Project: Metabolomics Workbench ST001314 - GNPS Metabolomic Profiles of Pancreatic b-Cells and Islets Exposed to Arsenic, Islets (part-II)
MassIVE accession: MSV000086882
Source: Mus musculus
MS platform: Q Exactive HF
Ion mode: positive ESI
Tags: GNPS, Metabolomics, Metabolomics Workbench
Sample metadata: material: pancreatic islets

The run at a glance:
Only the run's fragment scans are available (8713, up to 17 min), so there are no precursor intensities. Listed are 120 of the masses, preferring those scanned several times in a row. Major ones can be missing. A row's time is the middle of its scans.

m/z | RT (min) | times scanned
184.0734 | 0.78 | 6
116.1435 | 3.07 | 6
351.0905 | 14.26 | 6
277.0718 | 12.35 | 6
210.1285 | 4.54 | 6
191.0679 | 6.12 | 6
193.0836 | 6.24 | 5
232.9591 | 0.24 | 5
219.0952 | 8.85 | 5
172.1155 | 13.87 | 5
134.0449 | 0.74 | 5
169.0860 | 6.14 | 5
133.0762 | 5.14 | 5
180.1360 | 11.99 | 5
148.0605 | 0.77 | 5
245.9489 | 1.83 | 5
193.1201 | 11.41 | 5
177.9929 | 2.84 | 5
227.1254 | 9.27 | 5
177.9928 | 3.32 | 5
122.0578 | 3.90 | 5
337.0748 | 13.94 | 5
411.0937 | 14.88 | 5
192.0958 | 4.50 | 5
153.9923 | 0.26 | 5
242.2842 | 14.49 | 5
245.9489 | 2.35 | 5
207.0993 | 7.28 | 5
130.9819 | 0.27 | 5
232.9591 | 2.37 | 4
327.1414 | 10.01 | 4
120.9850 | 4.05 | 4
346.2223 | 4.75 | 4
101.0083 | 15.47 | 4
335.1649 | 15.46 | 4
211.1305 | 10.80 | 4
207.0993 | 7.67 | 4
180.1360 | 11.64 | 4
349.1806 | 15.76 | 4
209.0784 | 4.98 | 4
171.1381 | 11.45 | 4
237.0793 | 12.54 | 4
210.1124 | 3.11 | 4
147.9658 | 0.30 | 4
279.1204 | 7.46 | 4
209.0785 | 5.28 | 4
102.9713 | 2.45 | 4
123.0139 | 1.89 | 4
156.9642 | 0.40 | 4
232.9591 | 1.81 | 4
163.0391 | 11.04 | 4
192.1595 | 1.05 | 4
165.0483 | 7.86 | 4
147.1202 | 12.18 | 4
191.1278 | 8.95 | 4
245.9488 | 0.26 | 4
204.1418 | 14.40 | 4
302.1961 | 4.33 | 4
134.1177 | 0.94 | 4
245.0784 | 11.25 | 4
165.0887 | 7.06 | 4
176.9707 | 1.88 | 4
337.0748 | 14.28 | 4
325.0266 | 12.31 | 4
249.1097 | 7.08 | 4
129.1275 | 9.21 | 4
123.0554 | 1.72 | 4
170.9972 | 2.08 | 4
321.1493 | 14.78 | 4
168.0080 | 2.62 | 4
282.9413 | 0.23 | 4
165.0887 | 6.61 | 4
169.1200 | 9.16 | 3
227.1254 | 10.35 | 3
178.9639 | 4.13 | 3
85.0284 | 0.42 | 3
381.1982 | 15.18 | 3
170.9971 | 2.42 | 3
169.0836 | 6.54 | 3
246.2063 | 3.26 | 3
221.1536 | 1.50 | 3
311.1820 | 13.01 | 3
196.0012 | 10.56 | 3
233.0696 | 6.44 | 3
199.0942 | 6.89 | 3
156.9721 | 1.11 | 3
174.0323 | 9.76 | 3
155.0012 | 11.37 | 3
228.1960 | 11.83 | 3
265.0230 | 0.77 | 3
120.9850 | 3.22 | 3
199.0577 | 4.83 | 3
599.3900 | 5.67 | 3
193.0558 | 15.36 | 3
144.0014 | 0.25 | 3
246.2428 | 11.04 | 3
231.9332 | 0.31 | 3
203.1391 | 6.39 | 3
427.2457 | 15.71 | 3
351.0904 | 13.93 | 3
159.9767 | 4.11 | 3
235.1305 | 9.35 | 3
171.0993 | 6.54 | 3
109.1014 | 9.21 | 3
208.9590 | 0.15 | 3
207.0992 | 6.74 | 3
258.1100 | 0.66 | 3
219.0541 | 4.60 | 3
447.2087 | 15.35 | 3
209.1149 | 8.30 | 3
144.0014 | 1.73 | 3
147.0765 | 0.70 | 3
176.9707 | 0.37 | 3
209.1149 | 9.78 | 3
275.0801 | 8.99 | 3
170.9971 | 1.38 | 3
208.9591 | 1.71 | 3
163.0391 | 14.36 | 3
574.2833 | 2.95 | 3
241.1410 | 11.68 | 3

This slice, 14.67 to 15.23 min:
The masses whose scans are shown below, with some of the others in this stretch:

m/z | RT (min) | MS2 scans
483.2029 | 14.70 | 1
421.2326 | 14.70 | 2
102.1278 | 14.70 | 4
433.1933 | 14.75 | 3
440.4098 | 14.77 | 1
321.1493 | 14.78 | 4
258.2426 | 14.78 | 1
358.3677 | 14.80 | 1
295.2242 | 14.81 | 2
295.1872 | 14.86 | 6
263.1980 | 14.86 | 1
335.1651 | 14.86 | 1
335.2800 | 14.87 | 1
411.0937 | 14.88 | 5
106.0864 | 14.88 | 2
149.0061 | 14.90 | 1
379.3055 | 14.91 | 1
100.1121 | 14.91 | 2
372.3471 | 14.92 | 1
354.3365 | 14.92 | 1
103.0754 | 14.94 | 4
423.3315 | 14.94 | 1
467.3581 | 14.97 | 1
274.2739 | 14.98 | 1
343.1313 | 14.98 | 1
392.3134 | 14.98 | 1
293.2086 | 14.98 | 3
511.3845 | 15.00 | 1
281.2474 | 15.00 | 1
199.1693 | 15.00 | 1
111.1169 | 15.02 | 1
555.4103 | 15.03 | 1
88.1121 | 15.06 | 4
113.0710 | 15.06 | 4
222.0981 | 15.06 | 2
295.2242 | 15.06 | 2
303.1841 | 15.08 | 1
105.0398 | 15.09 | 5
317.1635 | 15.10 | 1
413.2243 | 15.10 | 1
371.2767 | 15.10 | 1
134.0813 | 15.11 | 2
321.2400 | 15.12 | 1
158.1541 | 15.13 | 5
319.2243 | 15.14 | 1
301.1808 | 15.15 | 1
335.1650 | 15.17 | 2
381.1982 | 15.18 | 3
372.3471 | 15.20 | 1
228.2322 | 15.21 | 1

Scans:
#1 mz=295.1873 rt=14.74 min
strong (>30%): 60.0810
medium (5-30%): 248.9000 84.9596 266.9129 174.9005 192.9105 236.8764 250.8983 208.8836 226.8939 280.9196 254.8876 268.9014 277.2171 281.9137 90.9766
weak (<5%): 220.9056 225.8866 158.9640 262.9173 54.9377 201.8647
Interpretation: Best ion formula, uncertain: C12H27N2O6+. The call may need more than this one scan.
Assigned peaks:
  60.0810: C3H10N+
Candidates for C12H23NO6 [M+NH4]+, with the chance of each:
  CCC(C)OC1OC(CO)C(O)C(O)C1NC(C)=O, p=5%
  CCCCOC1OC(CO)C(O)C(O)C1NC(C)=O, p=5%
  tert-Butyl 2-acetamido-2-deoxy-b-glucopyranoside, CC(=O)NC1C(OC(C)(C)C)OC(CO)C(O)C1O, p=5%
  other, p=85%

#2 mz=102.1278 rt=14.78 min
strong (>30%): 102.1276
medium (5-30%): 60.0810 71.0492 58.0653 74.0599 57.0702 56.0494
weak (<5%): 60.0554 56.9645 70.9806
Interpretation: Ion formula C6H16N+; adduct and structure open. Likely class: Organonitrogen compounds.
Assigned peaks:
  57.0702: C4H9+ loss of C2H7N
  58.0653: C3H8N+ loss of C3H8
  60.0810: C3H10N+ loss of C3H6
  102.1276: precursor

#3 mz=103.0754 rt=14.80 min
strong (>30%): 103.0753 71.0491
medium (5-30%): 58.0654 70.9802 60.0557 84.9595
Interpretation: C5H11O2+; most likely C5H10O2 as [M+H]+. No structure assigned.
Assigned peaks:
  71.0491: C4H7O+ loss of CH4O
  103.0753: precursor
Candidates for C5H10O2 [M+H]+, with the chance of each:
  Methyl isobutyrate, COC(=O)C(C)C, p=44%
  Methyl butyrate, CCCC(=O)OC, p=9%
  other, p=47%

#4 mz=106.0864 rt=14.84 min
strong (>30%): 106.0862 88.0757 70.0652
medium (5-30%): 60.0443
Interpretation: C4H11NO2, seen as [M+H]+; assigned to Diethanolamine, OCCNCCO.
Assigned peaks:
  60.0443: C2H6NO+ loss of C2H6O
  70.0652: C4H8N+ loss of 2 H2O
  88.0757: C4H10NO+ loss of H2O
  106.0862: precursor
Candidates for C4H11NO2 [M+H]+, with the chance of each:
  Diethanolamine, OCCNCCO, p=92%
  other, p=8%

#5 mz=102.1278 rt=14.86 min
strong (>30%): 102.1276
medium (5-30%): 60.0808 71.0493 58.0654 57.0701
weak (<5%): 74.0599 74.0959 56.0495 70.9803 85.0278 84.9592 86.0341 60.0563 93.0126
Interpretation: Ion formula C6H16N+; adduct and structure open. Likely class: Organonitrogen compounds.
Assigned peaks:
  57.0701: C4H9+ loss of C2H7N
  58.0654: C3H8N+ loss of C3H8
  60.0808: C3H10N+ loss of C3H6
  74.0959: C4H12N+ loss of C2H4
  102.1276: precursor

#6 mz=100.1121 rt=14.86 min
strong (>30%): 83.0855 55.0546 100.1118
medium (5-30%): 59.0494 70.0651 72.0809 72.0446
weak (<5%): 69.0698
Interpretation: Ion formula C6H14N+; adduct and structure open.
Assigned peaks:
  55.0546: C4H7+ loss of C2H7N
  69.0698: C5H9+ loss of CH5N
  70.0651: C4H8N+ loss of C2H6
  72.0809: C4H10N+ loss of C2H4
  83.0855: C6H11+ loss of NH3
  100.1118: precursor

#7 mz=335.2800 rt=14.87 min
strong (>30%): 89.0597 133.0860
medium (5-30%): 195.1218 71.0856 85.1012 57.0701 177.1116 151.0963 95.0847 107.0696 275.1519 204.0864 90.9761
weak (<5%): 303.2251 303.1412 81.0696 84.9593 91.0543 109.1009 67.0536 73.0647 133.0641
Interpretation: [M+H]+ of C18H38O5; a weak lead is 2-[2-[2-(2-decoxyethoxy)ethoxy]ethoxy]ethanol, CCCCCCCCCCOCCOCCOCCOCCO or something close to it. Likely class: Organooxygen compounds.
Assigned peaks:
  57.0701: C4H9+
  71.0856: C5H11+
  81.0696: C6H9+
  85.1012: C6H13+
  91.0543: C7H7+
  95.0847: C7H11+
  107.0696: C4H11O3+
  109.1009: C8H13+
  151.0963: C6H15O4+ loss of C12H24O
  195.1218: C8H19O5+ loss of C10H20

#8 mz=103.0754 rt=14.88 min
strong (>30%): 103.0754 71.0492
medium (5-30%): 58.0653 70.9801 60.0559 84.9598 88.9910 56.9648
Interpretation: C5H11O2+; most likely C5H10O2 as [M+H]+. No structure assigned.
Assigned peaks:
  71.0492: C4H7O+ loss of CH4O
  103.0754: precursor
Candidates for C5H10O2 [M+H]+, with the chance of each:
  Methyl isobutyrate, COC(=O)C(C)C, p=45%
  Methyl butyrate, CCCC(=O)OC, p=10%
  other, p=45%

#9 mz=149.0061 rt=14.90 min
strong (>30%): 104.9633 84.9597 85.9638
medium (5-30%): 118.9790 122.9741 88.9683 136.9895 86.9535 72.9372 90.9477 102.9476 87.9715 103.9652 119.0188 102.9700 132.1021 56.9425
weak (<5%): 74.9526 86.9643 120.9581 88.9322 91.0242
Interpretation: Likely inorganic or metal-containing ion.

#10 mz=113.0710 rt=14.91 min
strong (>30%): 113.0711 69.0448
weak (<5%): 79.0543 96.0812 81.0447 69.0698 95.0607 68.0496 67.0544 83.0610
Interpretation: Ion formula C5H9N2O+; adduct and structure open. May be an in-source fragment.
Assigned peaks:
  69.0448: C3H5N2+ loss of C2H4O
  81.0447: C4H5N2+ loss of CH4O
  95.0607: C5H7N2+ loss of H2O
  113.0711: precursor

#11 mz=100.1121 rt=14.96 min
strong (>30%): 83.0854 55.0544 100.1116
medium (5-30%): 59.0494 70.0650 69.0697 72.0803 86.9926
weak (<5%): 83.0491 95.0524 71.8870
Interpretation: Tentatively Cyclohexylamine, NC1CCCCC1 (C6H13N, [M+H]+). Likely class: Organonitrogen compounds.
Assigned peaks:
  55.0544: C4H7+ loss of C2H7N
  69.0697: C5H9+ loss of CH5N
  70.0650: C4H8N+ loss of C2H6
  72.0803: C4H10N+ loss of C2H4
  83.0854: C6H11+ loss of NH3
  100.1116: precursor
Candidates for C6H13N [M+H]+, with the chance of each:
  Cyclohexylamine, NC1CCCCC1, p=60%
  other, p=40%

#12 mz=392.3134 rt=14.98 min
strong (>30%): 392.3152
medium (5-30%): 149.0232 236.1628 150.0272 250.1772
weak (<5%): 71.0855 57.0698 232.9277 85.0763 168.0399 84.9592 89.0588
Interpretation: No confident formula. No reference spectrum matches.

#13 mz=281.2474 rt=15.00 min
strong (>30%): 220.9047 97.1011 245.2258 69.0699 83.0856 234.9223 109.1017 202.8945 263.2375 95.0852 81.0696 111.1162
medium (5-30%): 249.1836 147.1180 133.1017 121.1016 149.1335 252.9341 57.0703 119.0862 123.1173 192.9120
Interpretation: Ion formula C18H33O2+; adduct and structure open. Likely class: Fatty Acyls.
Assigned peaks:
  57.0703: C4H9+
  69.0699: C5H9+
  81.0696: C6H9+
  83.0856: C6H11+ loss of C12H22O2
  95.0852: C7H11+ loss of C11H22O2
  97.1011: C7H13+ loss of C11H20O2
  109.1017: C8H13+ loss of C10H20O2
  111.1162: C8H15+ loss of C10H18O2
  119.0862: C9H11+
  121.1016: C9H13+ loss of C9H20O2
  123.1173: C9H15+ loss of C9H18O2
  133.1017: C10H13+
  245.2258: C18H29+ loss of 2 H2O
  263.2375: C18H31O+ loss of H2O

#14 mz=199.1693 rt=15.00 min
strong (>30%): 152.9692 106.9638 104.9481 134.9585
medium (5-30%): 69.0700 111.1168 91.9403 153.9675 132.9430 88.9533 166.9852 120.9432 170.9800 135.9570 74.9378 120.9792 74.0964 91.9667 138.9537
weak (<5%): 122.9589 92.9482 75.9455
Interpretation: Ion formula C12H23O2+; adduct and structure open. May be an in-source fragment. Some main peaks are unassigned, so the spectrum may be mixed.

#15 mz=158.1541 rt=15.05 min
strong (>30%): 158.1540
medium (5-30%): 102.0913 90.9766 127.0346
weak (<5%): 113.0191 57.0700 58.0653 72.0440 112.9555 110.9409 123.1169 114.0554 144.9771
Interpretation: Best ion formula, uncertain: C9H20NO+.

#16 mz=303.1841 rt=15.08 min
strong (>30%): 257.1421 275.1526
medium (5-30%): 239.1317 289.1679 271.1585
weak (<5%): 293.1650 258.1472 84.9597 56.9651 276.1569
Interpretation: Likely metal adduct ion.

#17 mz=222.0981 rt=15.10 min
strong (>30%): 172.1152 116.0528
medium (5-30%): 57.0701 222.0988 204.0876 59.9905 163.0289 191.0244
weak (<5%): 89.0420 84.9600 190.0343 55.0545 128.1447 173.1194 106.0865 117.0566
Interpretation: Tentatively hydroxy N,N-dibutylcarbamodithioate, CCCCN(CCCC)C(=S)SO (C9H19NOS2, [M+H]+). Likely class: Organonitrogen compounds.
Assigned peaks:
  57.0701: C4H9+ loss of C5H11NOS2
  59.9905: CH2NS+ loss of C8H18OS
  89.0420: C4H9S+ loss of C5H11NOS
  116.0528: C5H10NS+ loss of C4H10OS
  172.1152: C9H18NS+ loss of H2OS
  204.0876: C9H18NS2+ loss of H2O
  222.0988: precursor
Candidates for C9H19NOS2 [M+H]+, with the chance of each:
  hydroxy N,N-dibutylcarbamodithioate, CCCCN(CCCC)C(=S)SO, p=60%
  other, p=40%

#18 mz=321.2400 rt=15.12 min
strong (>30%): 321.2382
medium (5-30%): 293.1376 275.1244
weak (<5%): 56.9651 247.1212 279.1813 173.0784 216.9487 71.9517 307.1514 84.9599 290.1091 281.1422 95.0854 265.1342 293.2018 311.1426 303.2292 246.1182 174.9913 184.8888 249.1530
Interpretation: Ion formula C18H34NaO3+; adduct and structure open. This ion alone may not settle the call.

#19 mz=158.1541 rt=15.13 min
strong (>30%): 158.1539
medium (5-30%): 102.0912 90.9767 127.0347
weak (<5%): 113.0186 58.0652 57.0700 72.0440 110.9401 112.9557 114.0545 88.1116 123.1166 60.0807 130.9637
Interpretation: Best ion formula, uncertain: C9H20NO+.
Assigned peaks:
  57.0700: C4H9+ loss of C5H11NO
  58.0652: C3H8N+ loss of C6H12O
  60.0807: C3H10N+ loss of C6H10O
  72.0440: C3H6NO+ loss of C6H14
  88.1116: C5H14N+ loss of C4H6O
  102.0912: C5H12NO+ loss of C4H8
  123.1166: C9H15+ loss of H2O + NH3
  158.1539: precursor

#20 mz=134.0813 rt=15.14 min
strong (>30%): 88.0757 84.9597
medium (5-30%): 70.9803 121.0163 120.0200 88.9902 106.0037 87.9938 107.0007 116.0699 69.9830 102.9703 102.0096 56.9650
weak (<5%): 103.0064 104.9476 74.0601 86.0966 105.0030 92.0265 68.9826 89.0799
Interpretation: C5H12NO3+; most likely C5H11NO3 as [M+H]+. No structure assigned. Some main peaks are unassigned, so the spectrum may be mixed.

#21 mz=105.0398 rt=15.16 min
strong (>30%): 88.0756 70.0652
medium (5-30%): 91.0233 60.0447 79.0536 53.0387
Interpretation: No confident formula. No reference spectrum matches.

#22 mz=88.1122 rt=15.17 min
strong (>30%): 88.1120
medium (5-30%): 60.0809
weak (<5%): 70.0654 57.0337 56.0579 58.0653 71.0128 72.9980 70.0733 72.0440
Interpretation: C5H14N+; most likely C5H13N as [M+H]+. No structure assigned. Likely class: Organonitrogen compounds.
Assigned peaks:
  58.0653: C3H8N+ loss of C2H6
  60.0809: C3H10N+ loss of C2H4
  88.1120: precursor
Candidates for C5H13N [M+H]+, with the chance of each:
  N-ethylpropan-1-amine, CCCNCC, p=19%
  N,N-Diethylmethylamine, CCN(C)CC, p=10%
  N-ethylpropan-2-amine, CCNC(C)C, p=4%
  Isoamylamine, CC(C)CCN, p=4%
  Pentylamine, CCCCCN, p=4%
  other, p=59%

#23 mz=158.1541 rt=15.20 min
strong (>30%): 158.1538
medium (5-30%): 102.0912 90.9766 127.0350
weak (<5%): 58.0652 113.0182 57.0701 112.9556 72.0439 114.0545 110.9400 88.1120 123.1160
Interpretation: Best ion formula, uncertain: C9H20NO+.

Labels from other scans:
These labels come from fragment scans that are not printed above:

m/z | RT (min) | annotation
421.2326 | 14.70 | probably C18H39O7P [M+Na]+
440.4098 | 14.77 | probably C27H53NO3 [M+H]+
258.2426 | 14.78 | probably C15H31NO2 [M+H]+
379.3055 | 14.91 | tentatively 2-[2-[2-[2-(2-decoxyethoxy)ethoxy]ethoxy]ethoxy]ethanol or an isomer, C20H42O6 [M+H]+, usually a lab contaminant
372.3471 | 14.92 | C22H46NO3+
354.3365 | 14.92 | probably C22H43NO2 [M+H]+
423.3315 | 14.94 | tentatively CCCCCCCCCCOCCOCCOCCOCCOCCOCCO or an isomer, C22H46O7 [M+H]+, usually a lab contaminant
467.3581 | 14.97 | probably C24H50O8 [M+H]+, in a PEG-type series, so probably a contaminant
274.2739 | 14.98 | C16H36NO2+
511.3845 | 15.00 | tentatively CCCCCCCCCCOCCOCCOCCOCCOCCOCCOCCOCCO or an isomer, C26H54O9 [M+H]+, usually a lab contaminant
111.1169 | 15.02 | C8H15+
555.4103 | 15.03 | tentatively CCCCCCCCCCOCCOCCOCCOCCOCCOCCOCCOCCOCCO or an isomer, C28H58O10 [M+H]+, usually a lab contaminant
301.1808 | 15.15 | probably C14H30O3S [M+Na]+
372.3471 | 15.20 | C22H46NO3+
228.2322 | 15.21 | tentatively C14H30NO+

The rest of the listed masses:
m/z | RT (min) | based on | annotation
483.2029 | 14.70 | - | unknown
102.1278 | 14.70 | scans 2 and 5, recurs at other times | C6H16N+ (perhaps background, or a peak's tail)
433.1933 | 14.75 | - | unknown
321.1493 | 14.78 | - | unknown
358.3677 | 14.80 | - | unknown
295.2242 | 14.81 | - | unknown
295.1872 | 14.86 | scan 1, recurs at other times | tentatively C12H27N2O6+ (perhaps background, or a peak's tail)
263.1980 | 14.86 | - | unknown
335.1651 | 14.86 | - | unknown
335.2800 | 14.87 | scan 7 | tentatively 2-[2-[2-(2-decoxyethoxy)ethoxy]ethoxy]ethanol or an isomer, C18H38O5 [M+H]+, usually a lab contaminant
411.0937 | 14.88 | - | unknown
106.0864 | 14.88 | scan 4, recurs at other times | Diethanolamine, C4H11NO2 [M+H]+, usually a lab contaminant (perhaps background, or a peak's tail)
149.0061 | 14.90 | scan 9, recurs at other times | probably an inorganic or metal-containing ion (perhaps background, or a peak's tail)
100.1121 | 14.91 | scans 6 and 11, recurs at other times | tentatively Cyclohexylamine, C6H13N [M+H]+, usually a lab contaminant (perhaps background, or a peak's tail)
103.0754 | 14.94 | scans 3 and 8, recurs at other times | probably C5H10O2 [M+H]+ (perhaps background, or a peak's tail)
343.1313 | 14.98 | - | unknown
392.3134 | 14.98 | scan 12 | unknown
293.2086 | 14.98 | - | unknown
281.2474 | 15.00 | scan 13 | C18H33O2+
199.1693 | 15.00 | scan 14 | probably C12H23O2+ (the spectrum may be mixed)
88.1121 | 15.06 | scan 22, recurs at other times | probably C5H13N [M+H]+ (perhaps background, or a peak's tail)
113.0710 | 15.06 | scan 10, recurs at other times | C5H9N2O+ (perhaps background, or a peak's tail)
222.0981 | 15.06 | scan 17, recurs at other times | tentatively hydroxy N,N-dibutylcarbamodithioate, C9H19NOS2 [M+H]+, usually a lab contaminant (perhaps background, or a peak's tail)
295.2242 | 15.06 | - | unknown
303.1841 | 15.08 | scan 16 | probably a metal adduct ion
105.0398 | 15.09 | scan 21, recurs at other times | unknown (perhaps background, or a peak's tail)
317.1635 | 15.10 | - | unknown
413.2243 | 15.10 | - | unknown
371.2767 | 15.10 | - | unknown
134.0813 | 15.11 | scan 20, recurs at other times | probably C5H11NO3 [M+H]+ (the spectrum may be mixed) (perhaps background, or a peak's tail)
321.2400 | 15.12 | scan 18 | probably C18H34NaO3+
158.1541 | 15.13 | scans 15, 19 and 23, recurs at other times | tentatively C9H20NO+ (perhaps background, or a peak's tail)
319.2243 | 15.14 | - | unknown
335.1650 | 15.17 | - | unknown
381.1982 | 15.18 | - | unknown